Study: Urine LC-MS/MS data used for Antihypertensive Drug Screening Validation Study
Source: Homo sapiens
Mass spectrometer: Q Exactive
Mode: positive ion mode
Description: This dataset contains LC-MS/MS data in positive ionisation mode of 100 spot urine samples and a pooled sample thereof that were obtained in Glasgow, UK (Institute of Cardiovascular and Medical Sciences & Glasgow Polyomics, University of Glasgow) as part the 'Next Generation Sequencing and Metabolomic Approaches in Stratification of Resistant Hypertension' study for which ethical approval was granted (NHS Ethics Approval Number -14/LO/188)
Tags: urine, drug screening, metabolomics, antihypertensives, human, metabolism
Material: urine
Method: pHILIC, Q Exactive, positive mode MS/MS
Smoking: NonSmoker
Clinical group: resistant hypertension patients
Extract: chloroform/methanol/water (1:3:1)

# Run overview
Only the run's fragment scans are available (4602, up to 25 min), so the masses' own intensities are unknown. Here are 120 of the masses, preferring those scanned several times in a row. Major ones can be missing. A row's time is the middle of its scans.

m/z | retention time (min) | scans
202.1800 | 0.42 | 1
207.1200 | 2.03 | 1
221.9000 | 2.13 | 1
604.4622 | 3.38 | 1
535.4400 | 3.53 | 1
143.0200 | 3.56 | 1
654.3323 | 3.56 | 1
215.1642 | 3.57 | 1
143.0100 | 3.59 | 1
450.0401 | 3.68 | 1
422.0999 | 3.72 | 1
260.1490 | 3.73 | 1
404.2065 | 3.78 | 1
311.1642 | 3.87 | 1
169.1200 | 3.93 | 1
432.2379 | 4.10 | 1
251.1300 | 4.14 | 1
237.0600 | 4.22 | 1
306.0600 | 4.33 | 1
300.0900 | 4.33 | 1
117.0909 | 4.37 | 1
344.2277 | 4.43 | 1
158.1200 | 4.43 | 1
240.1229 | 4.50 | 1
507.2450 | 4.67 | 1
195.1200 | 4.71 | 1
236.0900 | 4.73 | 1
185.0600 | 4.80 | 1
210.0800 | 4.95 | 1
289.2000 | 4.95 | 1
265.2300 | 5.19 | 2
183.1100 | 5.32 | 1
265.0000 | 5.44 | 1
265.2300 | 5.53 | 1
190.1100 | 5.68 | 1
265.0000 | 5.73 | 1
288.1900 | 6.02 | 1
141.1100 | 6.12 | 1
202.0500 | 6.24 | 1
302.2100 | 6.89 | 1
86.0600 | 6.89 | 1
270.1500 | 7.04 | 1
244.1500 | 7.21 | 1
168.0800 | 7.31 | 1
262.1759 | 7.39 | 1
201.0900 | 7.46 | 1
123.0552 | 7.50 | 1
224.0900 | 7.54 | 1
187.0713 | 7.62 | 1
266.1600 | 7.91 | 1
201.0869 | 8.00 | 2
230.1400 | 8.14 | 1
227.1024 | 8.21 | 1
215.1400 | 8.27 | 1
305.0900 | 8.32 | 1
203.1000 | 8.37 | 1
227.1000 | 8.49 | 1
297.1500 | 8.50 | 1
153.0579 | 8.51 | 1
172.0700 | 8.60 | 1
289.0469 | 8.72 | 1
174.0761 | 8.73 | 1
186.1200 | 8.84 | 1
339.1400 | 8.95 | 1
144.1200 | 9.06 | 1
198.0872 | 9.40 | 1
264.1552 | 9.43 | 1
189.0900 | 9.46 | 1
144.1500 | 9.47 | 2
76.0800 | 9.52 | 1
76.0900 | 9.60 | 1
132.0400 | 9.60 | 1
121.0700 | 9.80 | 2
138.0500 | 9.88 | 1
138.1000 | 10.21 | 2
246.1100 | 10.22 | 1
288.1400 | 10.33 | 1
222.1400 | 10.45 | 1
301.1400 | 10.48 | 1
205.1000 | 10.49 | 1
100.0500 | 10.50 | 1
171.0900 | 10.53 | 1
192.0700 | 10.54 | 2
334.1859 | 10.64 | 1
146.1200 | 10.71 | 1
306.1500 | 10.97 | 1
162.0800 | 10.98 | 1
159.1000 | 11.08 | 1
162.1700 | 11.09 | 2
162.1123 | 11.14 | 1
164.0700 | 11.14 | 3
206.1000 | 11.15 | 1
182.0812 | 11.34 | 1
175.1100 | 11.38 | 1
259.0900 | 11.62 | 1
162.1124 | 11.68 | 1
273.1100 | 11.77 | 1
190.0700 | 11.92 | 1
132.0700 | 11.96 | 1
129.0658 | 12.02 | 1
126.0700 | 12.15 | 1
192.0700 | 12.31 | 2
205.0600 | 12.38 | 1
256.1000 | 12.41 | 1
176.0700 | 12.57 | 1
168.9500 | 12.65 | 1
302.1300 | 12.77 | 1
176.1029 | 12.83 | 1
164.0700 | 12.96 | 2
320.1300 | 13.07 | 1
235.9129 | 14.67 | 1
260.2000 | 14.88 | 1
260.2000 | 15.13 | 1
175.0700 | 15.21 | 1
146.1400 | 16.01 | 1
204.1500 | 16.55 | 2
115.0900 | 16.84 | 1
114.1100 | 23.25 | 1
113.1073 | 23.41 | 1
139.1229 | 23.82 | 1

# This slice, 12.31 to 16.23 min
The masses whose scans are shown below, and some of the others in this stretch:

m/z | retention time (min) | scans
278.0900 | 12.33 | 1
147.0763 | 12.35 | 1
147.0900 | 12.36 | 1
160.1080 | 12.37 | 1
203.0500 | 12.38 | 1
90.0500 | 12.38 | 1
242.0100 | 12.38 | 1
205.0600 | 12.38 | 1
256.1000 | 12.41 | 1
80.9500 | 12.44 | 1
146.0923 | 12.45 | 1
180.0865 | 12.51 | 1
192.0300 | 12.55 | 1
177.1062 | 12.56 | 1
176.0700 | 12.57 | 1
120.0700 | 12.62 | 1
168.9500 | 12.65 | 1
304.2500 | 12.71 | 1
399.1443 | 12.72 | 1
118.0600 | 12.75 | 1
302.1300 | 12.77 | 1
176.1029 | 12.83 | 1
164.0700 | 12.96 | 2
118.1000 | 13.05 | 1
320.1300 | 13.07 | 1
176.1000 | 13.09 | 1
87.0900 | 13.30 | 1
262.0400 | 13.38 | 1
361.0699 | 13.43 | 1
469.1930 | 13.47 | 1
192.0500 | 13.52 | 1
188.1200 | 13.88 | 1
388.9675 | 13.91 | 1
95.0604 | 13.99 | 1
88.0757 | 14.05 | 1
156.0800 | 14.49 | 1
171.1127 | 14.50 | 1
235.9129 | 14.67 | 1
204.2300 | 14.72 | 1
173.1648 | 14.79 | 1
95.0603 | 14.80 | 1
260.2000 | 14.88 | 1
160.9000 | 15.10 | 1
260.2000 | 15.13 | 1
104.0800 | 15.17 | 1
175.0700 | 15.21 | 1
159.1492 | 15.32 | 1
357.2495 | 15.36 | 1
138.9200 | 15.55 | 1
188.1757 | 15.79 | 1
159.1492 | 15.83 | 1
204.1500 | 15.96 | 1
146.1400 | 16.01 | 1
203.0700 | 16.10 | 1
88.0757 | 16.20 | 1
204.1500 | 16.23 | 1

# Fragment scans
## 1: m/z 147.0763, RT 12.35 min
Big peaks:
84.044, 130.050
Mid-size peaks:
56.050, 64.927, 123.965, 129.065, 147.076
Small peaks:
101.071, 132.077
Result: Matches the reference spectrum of Pyroglutamic acid. Formula C5H7NO3, ion [M+NH4]+, structure O=C1CCC(C(=O)O)N1.
Peak formulas, by exact mass: 147.076 = precursor; 130.050 = C5H8NO3+; 101.071 = C4H9N2O+; 84.044 = C4H6NO+; 56.050 = C3H6N+

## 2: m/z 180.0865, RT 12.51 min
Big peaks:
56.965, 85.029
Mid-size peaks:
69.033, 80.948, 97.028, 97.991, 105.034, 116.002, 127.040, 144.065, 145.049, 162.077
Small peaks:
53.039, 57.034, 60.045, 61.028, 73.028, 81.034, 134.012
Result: Formula: undetermined. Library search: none.

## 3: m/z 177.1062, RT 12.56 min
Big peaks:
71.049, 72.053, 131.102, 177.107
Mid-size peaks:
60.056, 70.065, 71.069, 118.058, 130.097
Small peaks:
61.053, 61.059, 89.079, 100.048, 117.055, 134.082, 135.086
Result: Composition C6H14N3O3+; not identified further. The selected precursor is its M+1 isotope peak.

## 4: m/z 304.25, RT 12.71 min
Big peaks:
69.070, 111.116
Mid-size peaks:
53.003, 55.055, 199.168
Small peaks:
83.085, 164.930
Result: Fragments with one fitting formula: 111.116 C8H15+, 69.070 C5H9+. Formula: undetermined. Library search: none.

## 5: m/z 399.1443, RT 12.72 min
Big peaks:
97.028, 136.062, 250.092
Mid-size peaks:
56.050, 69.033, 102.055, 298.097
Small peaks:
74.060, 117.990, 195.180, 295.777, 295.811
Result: Level 2: S-adenosyl-L-methionine | C15H22N6O5S | [M+H]+ | C[S+](CCC(N)C(=O)[O-])CC1OC(n2cnc3c(N)ncnc32)C(O)C1O.
Peak formulas, by exact mass: 298.097 = C11H16N5O3S+; 136.062 = C5H6N5+ protonated adenine; 102.055 = C4H8NO2+; 97.028 = C5H5O2+

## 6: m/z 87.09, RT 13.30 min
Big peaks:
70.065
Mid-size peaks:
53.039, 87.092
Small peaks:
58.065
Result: Fragments with one fitting formula: 70.065 C4H8N+. Formula: undetermined. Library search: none.

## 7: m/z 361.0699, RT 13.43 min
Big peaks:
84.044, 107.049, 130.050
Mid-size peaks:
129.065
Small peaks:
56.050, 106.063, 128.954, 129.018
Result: Fragments with one fitting formula: 130.050 C5H8NO3+, 129.065 C5H9N2O2+, 84.044 C4H6NO+. Formula: undetermined. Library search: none.

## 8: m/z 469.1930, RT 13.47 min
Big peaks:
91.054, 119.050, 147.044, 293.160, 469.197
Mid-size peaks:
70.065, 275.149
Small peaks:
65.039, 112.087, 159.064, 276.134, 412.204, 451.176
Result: Fragments with one fitting formula: 91.054 C7H7+, 70.065 C4H8N+. Formula: undetermined. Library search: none.

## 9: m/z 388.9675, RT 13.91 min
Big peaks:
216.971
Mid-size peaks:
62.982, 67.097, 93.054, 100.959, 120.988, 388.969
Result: Reads as inorganic or metal-containing ion. Confidence 0.80.

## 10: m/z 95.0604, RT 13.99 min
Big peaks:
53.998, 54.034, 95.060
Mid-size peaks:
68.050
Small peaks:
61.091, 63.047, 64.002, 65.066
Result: Fragments with one fitting formula: 68.050 C4H6N+, 54.034 C3H4N+. Formula: undetermined. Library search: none.

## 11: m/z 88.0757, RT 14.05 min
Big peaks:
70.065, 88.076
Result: Fragments with one fitting formula: 70.065 C4H8N+. Formula: undetermined. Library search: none.

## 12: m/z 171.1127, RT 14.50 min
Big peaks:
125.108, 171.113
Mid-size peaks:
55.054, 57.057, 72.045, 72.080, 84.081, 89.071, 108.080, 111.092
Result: Fragments with one fitting formula: 111.092 C6H11N2+, 108.080 C7H10N+, 89.071 C3H9N2O+, 84.081 C5H10N+, 72.080 C4H10N+, 72.045 C3H6NO+, 55.054 C4H7+. Formula: undetermined. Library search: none.

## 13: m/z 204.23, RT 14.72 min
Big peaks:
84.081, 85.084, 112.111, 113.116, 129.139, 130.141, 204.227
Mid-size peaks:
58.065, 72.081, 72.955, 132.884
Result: Formula: undetermined. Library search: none.

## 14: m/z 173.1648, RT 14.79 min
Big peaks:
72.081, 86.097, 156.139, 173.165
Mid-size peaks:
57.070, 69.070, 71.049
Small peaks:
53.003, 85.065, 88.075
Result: C9H20N2O, [M+H]+: C5:0 Putrescine or an isomer (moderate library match). CCCCC(=O)NCCCCN Ambiguous: CCCC(=O)NCCCCCN fits too.
Peak formulas, by exact mass: 173.165 = precursor; 156.139 = C9H18NO+; 86.097 = C5H12N+; 85.065 = C5H9O+; 72.081 = C4H10N+; 71.049 = C4H7O+; 57.070 = C4H9+

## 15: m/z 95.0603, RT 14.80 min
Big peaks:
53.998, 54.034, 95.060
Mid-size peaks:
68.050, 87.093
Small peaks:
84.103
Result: Fragments with one fitting formula: 68.050 C4H6N+. Formula: undetermined. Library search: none.

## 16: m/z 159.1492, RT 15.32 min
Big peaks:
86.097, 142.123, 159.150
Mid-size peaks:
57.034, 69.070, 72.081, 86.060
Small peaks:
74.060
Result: Neutral formula C8H18N2O ([M+H]+); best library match C3:0 Cadaverine, SMILES CCC(=O)NCCCCCN. Regioisomers cannot be ruled out by MS2.
Peak formulas, by exact mass: 159.150 = precursor; 142.123 = C8H16NO+; 86.097 = C5H12N+ from *CCCCCN; 86.060 = C4H8NO+ from *CNC(=O)CC; 74.060 = C3H8NO+; 69.070 = C5H9+; 57.034 = C3H5O+

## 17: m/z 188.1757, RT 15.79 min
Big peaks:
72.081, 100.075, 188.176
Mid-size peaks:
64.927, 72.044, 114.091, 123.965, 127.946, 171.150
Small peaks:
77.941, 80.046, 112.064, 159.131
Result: Fragments with one fitting formula: 171.150 C9H19N2O+, 114.091 C6H12NO+, 100.075 C5H10NO+, 72.081 C4H10N+, 72.044 C3H6NO+. Formula: undetermined. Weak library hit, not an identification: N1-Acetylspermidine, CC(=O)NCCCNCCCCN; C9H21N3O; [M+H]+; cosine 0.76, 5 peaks.

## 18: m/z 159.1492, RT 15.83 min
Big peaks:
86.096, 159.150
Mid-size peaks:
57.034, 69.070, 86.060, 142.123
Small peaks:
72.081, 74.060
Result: Level 2: C3:0 Cadaverine | C8H18N2O | [M+H]+ | CCC(=O)NCCCCCN.
Peak formulas, by exact mass: 159.150 = precursor; 142.123 = C8H16NO+; 86.096 = C5H12N+ from *CCCCCN; 86.060 = C4H8NO+ from *CNC(=O)CC; 74.060 = C3H8NO+; 69.070 = C5H9+; 57.034 = C3H5O+

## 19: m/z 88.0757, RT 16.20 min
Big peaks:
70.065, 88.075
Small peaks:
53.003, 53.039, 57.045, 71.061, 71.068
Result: Fragments with one fitting formula: 70.065 C4H8N+. Formula: undetermined. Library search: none.

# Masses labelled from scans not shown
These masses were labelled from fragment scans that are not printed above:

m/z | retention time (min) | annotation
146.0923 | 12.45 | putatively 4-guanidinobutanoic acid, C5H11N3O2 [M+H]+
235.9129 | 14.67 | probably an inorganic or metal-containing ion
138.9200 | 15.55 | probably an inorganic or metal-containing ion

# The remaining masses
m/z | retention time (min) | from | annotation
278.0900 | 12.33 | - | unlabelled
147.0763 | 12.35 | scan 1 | putatively Pyroglutamic acid, C5H7NO3 [M+NH4]+
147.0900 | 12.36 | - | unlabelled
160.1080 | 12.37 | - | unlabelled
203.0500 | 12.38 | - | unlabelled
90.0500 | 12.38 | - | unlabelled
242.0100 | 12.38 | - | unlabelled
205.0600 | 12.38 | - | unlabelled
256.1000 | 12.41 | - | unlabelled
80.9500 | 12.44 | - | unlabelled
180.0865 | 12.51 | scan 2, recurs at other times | unlabelled (perhaps background, or a peak's tail)
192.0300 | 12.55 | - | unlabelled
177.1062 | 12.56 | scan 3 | perhaps an isotope peak of C6H14N3O3+
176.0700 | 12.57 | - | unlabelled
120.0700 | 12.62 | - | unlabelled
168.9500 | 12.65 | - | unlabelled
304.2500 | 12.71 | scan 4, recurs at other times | unlabelled (perhaps background, or a peak's tail)
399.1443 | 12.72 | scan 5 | putatively S-adenosyl-L-methionine, C15H22N6O5S [M+H]+
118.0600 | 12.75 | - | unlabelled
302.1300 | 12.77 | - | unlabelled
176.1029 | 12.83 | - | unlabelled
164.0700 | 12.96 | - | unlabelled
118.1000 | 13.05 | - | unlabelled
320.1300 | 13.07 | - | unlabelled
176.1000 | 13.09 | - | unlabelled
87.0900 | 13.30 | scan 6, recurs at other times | unlabelled (perhaps background, or a peak's tail)
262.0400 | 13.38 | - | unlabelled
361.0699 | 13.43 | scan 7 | unlabelled
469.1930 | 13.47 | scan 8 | unlabelled
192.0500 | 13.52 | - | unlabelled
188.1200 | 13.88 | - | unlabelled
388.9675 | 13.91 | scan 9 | probably an inorganic or metal-containing ion
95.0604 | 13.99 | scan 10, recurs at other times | unlabelled (perhaps background, or a peak's tail)
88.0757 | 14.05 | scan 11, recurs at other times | unlabelled (perhaps background, or a peak's tail)
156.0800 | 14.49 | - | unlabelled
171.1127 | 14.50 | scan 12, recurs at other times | unlabelled (perhaps background, or a peak's tail)
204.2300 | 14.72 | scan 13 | unlabelled
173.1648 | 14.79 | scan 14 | tentatively C5:0 Putrescine or an isomer, C9H20N2O [M+H]+
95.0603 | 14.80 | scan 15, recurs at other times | unlabelled (perhaps background, or a peak's tail)
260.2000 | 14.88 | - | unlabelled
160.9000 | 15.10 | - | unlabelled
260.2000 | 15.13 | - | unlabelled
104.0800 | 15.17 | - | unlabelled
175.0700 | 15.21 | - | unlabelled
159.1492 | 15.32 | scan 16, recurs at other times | putatively C3:0 Cadaverine, C8H18N2O [M+H]+ (perhaps background, or a peak's tail)
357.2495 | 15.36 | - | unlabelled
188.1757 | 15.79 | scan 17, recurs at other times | unlabelled (perhaps background, or a peak's tail)
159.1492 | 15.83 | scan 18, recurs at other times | putatively C3:0 Cadaverine, C8H18N2O [M+H]+ (perhaps background, or a peak's tail)
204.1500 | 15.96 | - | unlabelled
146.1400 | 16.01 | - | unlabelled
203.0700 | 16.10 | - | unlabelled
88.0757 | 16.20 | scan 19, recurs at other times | unlabelled (perhaps background, or a peak's tail)
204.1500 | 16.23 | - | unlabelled